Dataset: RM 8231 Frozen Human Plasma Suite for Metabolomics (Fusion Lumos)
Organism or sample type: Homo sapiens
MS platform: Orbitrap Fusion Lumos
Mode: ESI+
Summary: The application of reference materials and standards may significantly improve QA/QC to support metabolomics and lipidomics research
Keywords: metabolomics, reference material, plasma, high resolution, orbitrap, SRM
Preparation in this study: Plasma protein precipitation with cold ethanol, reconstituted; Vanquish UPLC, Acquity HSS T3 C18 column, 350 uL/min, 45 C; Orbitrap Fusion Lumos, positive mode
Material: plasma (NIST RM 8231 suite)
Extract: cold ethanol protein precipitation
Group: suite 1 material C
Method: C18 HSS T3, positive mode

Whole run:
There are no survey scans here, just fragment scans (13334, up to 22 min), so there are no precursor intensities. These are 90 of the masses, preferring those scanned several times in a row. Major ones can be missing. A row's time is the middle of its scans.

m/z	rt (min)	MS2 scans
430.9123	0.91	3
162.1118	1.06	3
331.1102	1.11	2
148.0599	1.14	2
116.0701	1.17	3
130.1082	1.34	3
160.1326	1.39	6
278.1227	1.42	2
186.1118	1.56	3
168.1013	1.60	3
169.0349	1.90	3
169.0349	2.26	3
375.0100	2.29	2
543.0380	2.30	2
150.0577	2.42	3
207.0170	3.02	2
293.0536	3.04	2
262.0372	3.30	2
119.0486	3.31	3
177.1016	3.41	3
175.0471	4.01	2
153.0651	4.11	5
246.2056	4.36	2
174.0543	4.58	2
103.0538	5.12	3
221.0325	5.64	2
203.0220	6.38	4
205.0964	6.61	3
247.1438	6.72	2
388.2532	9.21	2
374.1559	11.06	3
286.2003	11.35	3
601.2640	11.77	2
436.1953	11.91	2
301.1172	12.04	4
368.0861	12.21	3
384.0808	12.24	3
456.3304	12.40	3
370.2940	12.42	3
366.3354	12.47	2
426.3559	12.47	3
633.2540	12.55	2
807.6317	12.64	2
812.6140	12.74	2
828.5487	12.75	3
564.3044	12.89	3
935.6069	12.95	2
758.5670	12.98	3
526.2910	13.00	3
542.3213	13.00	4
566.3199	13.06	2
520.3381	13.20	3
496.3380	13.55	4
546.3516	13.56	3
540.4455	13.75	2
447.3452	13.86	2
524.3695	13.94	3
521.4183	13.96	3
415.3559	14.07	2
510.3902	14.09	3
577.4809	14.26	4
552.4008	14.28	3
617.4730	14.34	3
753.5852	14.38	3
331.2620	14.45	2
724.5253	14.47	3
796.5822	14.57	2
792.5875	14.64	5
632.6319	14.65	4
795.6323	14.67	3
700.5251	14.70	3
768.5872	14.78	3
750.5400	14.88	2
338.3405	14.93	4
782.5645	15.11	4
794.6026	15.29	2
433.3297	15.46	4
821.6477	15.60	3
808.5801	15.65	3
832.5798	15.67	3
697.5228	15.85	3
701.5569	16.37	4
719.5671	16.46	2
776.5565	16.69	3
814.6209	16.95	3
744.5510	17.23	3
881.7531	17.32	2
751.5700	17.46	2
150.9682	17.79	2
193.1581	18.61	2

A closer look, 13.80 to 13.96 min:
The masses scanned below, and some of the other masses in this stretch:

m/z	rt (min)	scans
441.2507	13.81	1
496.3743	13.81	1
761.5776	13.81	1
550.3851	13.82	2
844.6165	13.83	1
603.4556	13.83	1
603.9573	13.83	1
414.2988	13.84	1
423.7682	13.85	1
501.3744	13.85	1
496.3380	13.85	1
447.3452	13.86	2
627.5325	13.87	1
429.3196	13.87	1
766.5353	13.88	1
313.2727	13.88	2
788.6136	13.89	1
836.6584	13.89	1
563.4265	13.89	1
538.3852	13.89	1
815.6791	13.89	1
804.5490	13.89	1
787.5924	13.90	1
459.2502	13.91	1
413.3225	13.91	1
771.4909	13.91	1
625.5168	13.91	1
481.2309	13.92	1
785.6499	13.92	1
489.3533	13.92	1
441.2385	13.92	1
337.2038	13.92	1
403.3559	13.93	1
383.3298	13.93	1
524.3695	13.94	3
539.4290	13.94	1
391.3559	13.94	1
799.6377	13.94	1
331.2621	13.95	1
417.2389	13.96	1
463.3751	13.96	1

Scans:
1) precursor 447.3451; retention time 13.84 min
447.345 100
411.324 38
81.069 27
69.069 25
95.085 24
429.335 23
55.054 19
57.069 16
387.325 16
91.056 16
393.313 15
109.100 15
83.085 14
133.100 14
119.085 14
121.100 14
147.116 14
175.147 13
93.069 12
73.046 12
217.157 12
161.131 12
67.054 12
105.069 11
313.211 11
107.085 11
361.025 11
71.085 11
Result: Composition C28H47O4+; not identified further. (p = 0.97).
Peak assignments: 447.345 = C28H47O4+ precursor; 411.324 = C28H43O2+; 393.313 = C28H41O+; 217.157 = C15H21O+; 175.147 = C13H19+; 161.131 = C12H17+; 147.116 = C11H15+; 133.100 = C10H13+; 121.100 = C9H13+; 119.085 = C9H11+; 109.100 = C8H13+; 107.085 = C8H11+; 105.069 = C8H9+; 95.085 = C7H11+; 93.069 = C7H9+; 83.085 = C6H11+; 81.069 = C6H9+; 71.085 = C5H11+; 69.069 = C5H9+; 67.054 = C5H7+; 57.069 = C4H9+; 55.054 = C4H7+

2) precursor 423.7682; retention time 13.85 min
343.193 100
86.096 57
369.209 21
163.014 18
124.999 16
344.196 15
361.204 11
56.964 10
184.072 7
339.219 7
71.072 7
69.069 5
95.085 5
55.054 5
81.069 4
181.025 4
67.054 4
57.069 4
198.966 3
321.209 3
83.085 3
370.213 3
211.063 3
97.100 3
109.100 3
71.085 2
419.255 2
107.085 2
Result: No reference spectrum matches. Formula: undetermined. Small ions: 86.096 C5H12N+, 69.069 C5H9+.

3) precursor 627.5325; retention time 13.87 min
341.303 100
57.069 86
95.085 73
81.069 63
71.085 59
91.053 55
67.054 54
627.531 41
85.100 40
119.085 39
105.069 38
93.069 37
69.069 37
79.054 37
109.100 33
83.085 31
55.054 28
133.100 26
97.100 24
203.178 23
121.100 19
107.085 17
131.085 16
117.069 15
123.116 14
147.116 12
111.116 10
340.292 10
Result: Best ion formula, uncertain: C41H71O4+. (p = 0.51).
Peak assignments: 627.531 = C41H71O4+ precursor; 341.303 = C21H41O3+; 203.178 = C15H23+; 147.116 = C11H15+; 133.100 = C10H13+; 131.085 = C10H11+; 123.116 = C9H15+; 121.100 = C9H13+; 119.085 = C9H11+; 117.069 = C9H9+; 111.116 = C8H15+; 109.100 = C8H13+; 107.085 = C8H11+; 105.069 = C8H9+; 97.100 = C7H13+; 95.085 = C7H11+; 93.069 = C7H9+; 91.053 = C7H7+; 85.100 = C6H13+; 83.085 = C6H11+; 81.069 = C6H9+; 79.054 = C6H7+; 71.085 = C5H11+; 69.069 = C5H9+; 67.054 = C5H7+; 57.069 = C4H9+; 55.054 = C4H7+

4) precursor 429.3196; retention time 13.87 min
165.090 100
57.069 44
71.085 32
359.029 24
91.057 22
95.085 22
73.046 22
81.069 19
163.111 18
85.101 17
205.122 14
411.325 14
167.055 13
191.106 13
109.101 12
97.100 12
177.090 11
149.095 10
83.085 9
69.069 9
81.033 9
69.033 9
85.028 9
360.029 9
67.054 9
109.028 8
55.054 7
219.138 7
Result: Likely formula C24H44O6 ([M+H]+, ion C24H45O6+). (p = 0.72).
Peak assignments: 205.122 = C13H17O2+; 191.106 = C12H15O2+; 177.090 = C11H13O2+; 167.055 = C5H11O6+; 165.090 = C10H13O2+; 163.111 = C11H15O+; 149.095 = C10H13O+; 109.101 = C8H13+; 109.028 = C6H5O2+; 97.100 = C7H13+; 95.085 = C7H11+; 85.101 = C6H13+; 85.028 = C4H5O2+; 83.085 = C6H11+; 81.069 = C6H9+; 81.033 = C5H5O+; 71.085 = C5H11+; 69.069 = C5H9+; 69.033 = C4H5O+; 67.054 = C5H7+; 57.069 = C4H9+; 55.054 = C4H7+
Chance of each structure for C24H44O6 [M+H]+: Stearolac, CCCCCCCCCCCCCCCCCC(=O)OC(C)C(=O)OC(C)C(=O)O (0.36); other (0.64)

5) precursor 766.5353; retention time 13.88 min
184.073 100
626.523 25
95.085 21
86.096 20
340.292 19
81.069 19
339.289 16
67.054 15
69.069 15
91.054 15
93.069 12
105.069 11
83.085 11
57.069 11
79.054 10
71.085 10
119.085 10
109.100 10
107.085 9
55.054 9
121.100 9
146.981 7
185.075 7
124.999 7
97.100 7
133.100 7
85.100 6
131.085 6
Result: Likely formula C43H76NO8P ([M+H]+, ion C43H77NO8P+). (p = 0.92). Class: Glycerophospholipids.
Peak assignments: 626.523 = C37H73NO4P+; 339.289 = C24H37N+•; 184.073 = C5H15NO4P+; 133.100 = C10H13+; 131.085 = C10H11+; 124.999 = C2H6O4P+; 121.100 = C9H13+; 119.085 = C9H11+; 109.100 = C8H13+; 107.085 = C8H11+; 105.069 = C8H9+; 97.100 = C7H13+; 95.085 = C7H11+; 93.069 = C7H9+; 91.054 = C7H7+; 86.096 = C5H12N+; 85.100 = C6H13+; 83.085 = C6H11+; 81.069 = C6H9+; 79.054 = C6H7+; 71.085 = C5H11+; 69.069 = C5H9+; 67.054 = C5H7+; 57.069 = C4H9+; 55.054 = C4H7+

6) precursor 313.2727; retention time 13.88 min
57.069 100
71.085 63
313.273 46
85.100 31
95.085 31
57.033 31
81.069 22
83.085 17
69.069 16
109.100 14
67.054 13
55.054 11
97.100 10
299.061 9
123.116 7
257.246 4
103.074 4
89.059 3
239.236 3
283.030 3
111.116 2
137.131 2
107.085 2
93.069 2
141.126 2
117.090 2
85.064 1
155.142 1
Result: Composition C19H37O3+; not identified further. (p = 1.00). Class: Glycerolipids.
Peak assignments: 313.273 = C19H37O3+ precursor; 123.116 = C9H15+; 109.100 = C8H13+; 97.100 = C7H13+; 95.085 = C7H11+; 85.100 = C6H13+; 83.085 = C6H11+; 81.069 = C6H9+; 71.085 = C5H11+; 69.069 = C5H9+; 67.054 = C5H7+; 57.069 = C4H9+; 57.033 = C3H5O+; 55.054 = C4H7+

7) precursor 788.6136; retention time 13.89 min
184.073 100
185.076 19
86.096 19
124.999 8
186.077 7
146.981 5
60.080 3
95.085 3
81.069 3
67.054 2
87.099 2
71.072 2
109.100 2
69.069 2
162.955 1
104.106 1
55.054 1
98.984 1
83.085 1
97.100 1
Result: Lipid PC 36:1 (C44H86NO8P, [M+H]+); chains and positions are not fixed. (p = 0.95).
Peak assignments: 184.073 = C5H15NO4P+; 124.999 = C2H6O4P+; 86.096 = C5H12N+

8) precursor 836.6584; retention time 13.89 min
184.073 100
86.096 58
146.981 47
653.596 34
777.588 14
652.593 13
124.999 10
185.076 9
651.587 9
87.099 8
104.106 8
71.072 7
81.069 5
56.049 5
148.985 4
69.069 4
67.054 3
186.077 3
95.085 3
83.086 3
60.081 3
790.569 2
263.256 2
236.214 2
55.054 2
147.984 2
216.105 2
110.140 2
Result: Best ion formula, uncertain: C46H92N3NaO6P+. This ion alone may not settle the call. (p = 0.64).
Peak assignments: 653.596 = C41H82O3P+; 146.981 = C2H5NaO4P+; 104.106 = C5H14NO+; 86.096 = C5H12N+; 81.069 = C6H9+; 56.049 = C3H6N+

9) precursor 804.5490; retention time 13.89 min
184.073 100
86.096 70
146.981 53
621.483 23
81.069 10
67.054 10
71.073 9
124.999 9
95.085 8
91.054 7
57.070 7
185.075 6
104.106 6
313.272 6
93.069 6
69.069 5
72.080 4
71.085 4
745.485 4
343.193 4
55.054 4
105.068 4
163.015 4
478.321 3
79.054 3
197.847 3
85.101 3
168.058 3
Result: Best ion formula, uncertain: C44H80NNaO8P+. (p = 0.88). Class: Glycerophospholipids.
Peak assignments: 313.272 = C19H37O3+; 146.981 = C2H5NaO4P+; 104.106 = C5H14NO+; 95.085 = C7H11+; 93.069 = C7H9+; 91.054 = C7H7+; 86.096 = C5H12N+; 81.069 = C6H9+; 72.080 = C4H10N+; 71.085 = C5H11+; 69.069 = C5H9+; 67.054 = C5H7+; 57.070 = C4H9+

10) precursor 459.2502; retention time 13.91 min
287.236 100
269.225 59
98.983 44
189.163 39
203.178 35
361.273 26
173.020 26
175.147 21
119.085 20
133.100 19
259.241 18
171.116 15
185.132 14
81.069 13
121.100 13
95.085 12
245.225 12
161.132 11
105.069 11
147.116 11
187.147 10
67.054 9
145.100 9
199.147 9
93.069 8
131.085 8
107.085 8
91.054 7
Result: Composition C23H40O7P+; not identified further. (p = 0.93). Class: Glycerophospholipids.
Peak assignments: 269.225 = C20H29+; 259.241 = C19H31+; 245.225 = C18H29+; 203.178 = C15H23+; 199.147 = C15H19+; 189.163 = C14H21+; 187.147 = C14H19+; 185.132 = C14H17+; 175.147 = C13H19+; 173.020 = C3H10O6P+; 171.116 = C13H15+; 161.132 = C12H17+; 147.116 = C11H15+; 145.100 = C11H13+; 133.100 = C10H13+; 131.085 = C10H11+; 121.100 = C9H13+; 119.085 = C9H11+; 107.085 = C8H11+; 105.069 = C8H9+; 98.983 = H4O4P+; 95.085 = C7H11+; 93.069 = C7H9+; 91.054 = C7H7+; 81.069 = C6H9+; 67.054 = C5H7+

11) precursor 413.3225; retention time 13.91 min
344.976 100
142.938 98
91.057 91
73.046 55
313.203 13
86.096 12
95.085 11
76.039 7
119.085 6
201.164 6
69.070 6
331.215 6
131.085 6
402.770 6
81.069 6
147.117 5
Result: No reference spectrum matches. Formula: undetermined. Small ions: 131.085 C10H11+, 119.085 C9H11+, 95.085 C7H11+, 86.096 C5H12N+, 81.069 C6H9+, 76.039 C2H6NO2+, 69.070 C5H9+.

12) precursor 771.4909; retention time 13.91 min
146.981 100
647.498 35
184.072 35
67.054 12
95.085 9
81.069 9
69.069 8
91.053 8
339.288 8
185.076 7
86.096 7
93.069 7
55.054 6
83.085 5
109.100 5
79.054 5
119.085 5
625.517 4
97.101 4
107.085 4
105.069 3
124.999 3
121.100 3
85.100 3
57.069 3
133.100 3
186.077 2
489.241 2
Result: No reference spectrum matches. Formula: undetermined. Small ions: 109.100 C8H13+, 95.085 C7H11+, 93.069 C7H9+, 91.053 C7H7+, 86.096 C5H12N+, 83.085 C6H11+, 81.069 C6H9+, 69.069 C5H9+, 67.054 C5H7+, 55.054 C4H7+.

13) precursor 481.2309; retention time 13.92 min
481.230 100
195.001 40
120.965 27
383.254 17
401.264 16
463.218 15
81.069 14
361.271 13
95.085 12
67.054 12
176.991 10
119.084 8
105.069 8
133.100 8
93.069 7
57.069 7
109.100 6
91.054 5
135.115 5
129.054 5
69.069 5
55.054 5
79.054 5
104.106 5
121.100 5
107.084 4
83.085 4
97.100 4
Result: Probably LPA 20:4, C23H39O7P, as [M+Na]+. (p = 0.84).
Peak assignments: 481.230 = C23H39NaO7P+ precursor; 463.218 = C23H37NaO6P+; 401.264 = C23H38NaO4+; 383.254 = C23H36NaO3+; 195.001 = C3H9NaO6P+; 176.991 = C3H7NaO5P+; 135.115 = C10H15+; 133.100 = C10H13+; 129.054 = C6H9O3+; 121.100 = C9H13+; 119.084 = C9H11+; 109.100 = C8H13+; 107.084 = C8H11+; 105.069 = C8H9+; 97.100 = C7H13+; 95.085 = C7H11+; 93.069 = C7H9+; 91.054 = C7H7+; 83.085 = C6H11+; 81.069 = C6H9+; 79.054 = C6H7+; 69.069 = C5H9+; 67.054 = C5H7+; 57.069 = C4H9+; 55.054 = C4H7+

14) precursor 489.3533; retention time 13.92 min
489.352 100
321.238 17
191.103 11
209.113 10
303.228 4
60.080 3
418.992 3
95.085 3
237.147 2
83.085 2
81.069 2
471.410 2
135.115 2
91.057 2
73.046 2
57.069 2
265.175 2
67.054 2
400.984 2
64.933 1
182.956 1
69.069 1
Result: Best ion formula, uncertain: C28H50NaO5+. May be an in-source fragment. (p = 0.61).
Peak assignments: 489.352 = C28H50NaO5+ precursor; 321.238 = C18H34NaO3+; 303.228 = C18H32NaO2+; 265.175 = C14H26NaO3+; 237.147 = C14H21O3+; 209.113 = C10H18NaO3+; 191.103 = C10H16NaO2+; 95.085 = C7H11+; 83.085 = C6H11+; 81.069 = C6H9+; 69.069 = C5H9+; 67.054 = C5H7+; 57.069 = C4H9+

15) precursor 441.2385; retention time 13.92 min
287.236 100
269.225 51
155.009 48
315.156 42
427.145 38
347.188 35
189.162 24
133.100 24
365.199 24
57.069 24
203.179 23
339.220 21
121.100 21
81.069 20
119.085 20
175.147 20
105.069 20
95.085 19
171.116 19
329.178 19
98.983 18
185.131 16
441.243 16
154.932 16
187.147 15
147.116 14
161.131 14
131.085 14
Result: A weak lead: LPA 20:4, C23H39O7P, [M+H-H2O]+. This ion alone may not settle the call. (p = 0.51).
Peak assignments: 287.236 = C20H31O+; 269.225 = C20H29+; 203.179 = C15H23+; 189.162 = C14H21+; 187.147 = C14H19+; 185.131 = C14H17+; 175.147 = C13H19+; 171.116 = C13H15+; 161.131 = C12H17+; 155.009 = C3H8O5P+; 147.116 = C11H15+; 133.100 = C10H13+; 131.085 = C10H11+; 121.100 = C9H13+; 119.085 = C9H11+; 105.069 = C8H9+; 98.983 = H4O4P+; 95.085 = C7H11+; 81.069 = C6H9+; 57.069 = C4H9+

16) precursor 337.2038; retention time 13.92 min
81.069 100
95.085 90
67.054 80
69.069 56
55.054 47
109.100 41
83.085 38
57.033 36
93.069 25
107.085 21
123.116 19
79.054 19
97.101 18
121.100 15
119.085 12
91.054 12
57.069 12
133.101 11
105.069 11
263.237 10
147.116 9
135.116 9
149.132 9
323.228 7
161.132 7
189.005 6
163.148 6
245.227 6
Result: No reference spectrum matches. Tentative formulas, best first: C16H33O5S+, score 0.11. Small ions: 149.132 C11H17+, 147.116 C11H15+, 135.116 C10H15+, 133.101 C10H13+, 123.116 C9H15+, 121.100 C9H13+, 119.085 C9H11+, 109.100 C8H13+, 107.085 C8H11+, 105.069 C8H9+, 97.101 C7H13+, 95.085 C7H11+, 93.069 C7H9+, 91.054 C7H7+, 83.085 C6H11+, 81.069 C6H9+, 79.054 C6H7+, 69.069 C5H9+, 67.054 C5H7+, 57.069 C4H9+, 57.033 C3H5O+, 55.054 C4H7+.

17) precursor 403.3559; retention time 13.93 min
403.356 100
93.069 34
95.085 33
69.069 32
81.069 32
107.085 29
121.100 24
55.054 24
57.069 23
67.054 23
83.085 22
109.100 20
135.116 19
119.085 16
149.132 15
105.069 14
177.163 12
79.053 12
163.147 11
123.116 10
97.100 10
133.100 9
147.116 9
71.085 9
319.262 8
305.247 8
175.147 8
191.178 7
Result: Composition C27H47O2+; not identified further. (p = 1.00).
Peak assignments: 403.356 = C27H47O2+ precursor; 191.178 = C14H23+; 177.163 = C13H21+; 175.147 = C13H19+; 163.147 = C12H19+; 149.132 = C11H17+; 147.116 = C11H15+; 135.116 = C10H15+; 133.100 = C10H13+; 123.116 = C9H15+; 121.100 = C9H13+; 119.085 = C9H11+; 109.100 = C8H13+; 107.085 = C8H11+; 105.069 = C8H9+; 97.100 = C7H13+; 95.085 = C7H11+; 93.069 = C7H9+; 83.085 = C6H11+; 81.069 = C6H9+; 79.053 = C6H7+; 71.085 = C5H11+; 69.069 = C5H9+; 67.054 = C5H7+; 57.069 = C4H9+; 55.054 = C4H7+

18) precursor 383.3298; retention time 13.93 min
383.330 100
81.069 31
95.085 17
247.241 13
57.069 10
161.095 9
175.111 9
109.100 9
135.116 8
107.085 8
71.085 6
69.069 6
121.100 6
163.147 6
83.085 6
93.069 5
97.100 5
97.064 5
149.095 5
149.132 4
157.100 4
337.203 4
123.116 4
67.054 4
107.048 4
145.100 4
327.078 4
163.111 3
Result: [M+H]+ of C27H42O; a weak lead is 3,5-cholestadien-7-one, CC(C)CCCC(C)C1CCC2C3C(=O)C=C4C=CCCC4(C)C3CCC12C or something close to it. (p = 0.51). Class: Steroids and steroid derivatives.
Peak assignments: 383.330 = C27H43O+ precursor; 247.241 = C18H31+; 175.111 = C12H15O+; 163.147 = C12H19+; 163.111 = C11H15O+; 161.095 = C11H13O+; 157.100 = C12H13+; 149.132 = C11H17+; 149.095 = C10H13O+; 145.100 = C11H13+; 135.116 = C10H15+; 123.116 = C9H15+; 121.100 = C9H13+; 109.100 = C8H13+; 107.085 = C8H11+; 107.048 = C7H7O+; 97.100 = C7H13+; 97.064 = C6H9O+; 95.085 = C7H11+; 93.069 = C7H9+; 83.085 = C6H11+; 81.069 = C6H9+; 71.085 = C5H11+; 69.069 = C5H9+; 67.054 = C5H7+; 57.069 = C4H9+
Chance of each structure for C27H42O [M+H]+: 3,5-cholestadien-7-one, CC(C)CCCC(C)C1CCC2C3C(=O)C=C4C=CCCC4(C)C3CCC12C (0.41); CC(C)CCCC(C)C1CCC2C3=CC=C4CC(=O)CCC4(C)C3CCC21C (0.20); CC(C)CCCC(C)C1CCC2C3=CC(=O)C4CC=CCC4(C)C3CCC21C (0.06); other (0.33)

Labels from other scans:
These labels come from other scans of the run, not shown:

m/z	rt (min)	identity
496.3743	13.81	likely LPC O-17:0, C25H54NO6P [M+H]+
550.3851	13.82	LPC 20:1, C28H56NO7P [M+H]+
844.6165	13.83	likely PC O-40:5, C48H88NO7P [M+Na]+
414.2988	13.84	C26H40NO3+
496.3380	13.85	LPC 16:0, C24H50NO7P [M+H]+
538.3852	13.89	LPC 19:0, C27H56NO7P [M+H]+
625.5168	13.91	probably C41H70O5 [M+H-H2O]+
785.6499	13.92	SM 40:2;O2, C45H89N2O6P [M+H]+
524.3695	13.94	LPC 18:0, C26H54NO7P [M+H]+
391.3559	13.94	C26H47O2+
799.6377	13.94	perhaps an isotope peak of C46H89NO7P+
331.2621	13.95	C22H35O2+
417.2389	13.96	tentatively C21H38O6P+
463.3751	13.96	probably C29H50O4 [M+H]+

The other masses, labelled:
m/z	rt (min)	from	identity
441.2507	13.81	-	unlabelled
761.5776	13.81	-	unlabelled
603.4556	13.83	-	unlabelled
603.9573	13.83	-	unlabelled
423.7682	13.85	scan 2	unlabelled
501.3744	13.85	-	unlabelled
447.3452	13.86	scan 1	C28H47O4+
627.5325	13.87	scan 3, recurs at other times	tentatively C41H71O4+ (perhaps background, or a peak's tail)
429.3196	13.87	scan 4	probably C24H44O6 [M+H]+
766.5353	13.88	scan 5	probably C43H76NO8P [M+H]+
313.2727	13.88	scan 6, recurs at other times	C19H37O3+ (perhaps background, or a peak's tail)
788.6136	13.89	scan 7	PC 36:1, C44H86NO8P [M+H]+
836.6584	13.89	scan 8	tentatively C46H92N3NaO6P+
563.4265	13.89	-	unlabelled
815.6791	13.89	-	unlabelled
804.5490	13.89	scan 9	tentatively C44H80NNaO8P+
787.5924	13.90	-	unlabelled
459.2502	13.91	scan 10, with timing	probably [M+H]+ of the molecule that gives 481.2309 (likely LPA 20:4)
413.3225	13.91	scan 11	unlabelled
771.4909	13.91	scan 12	unlabelled
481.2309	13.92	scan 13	likely LPA 20:4, C23H39O7P [M+Na]+
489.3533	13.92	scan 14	tentatively C28H50NaO5+
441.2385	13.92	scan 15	tentatively LPA 20:4, C23H39O7P [M+H-H2O]+
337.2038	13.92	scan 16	unlabelled
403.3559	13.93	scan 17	C27H47O2+
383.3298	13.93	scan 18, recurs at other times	tentatively 3,5-cholestadien-7-one or an isomer, C27H42O [M+H]+ (perhaps background, or a peak's tail)
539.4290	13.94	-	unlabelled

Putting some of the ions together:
- At 13.92 min, 2 masses probably come from one molecule, likely LPA 20:4 (C23H39O7P): 481.2309 [M+Na]+ and 459.2502 [M+H]+.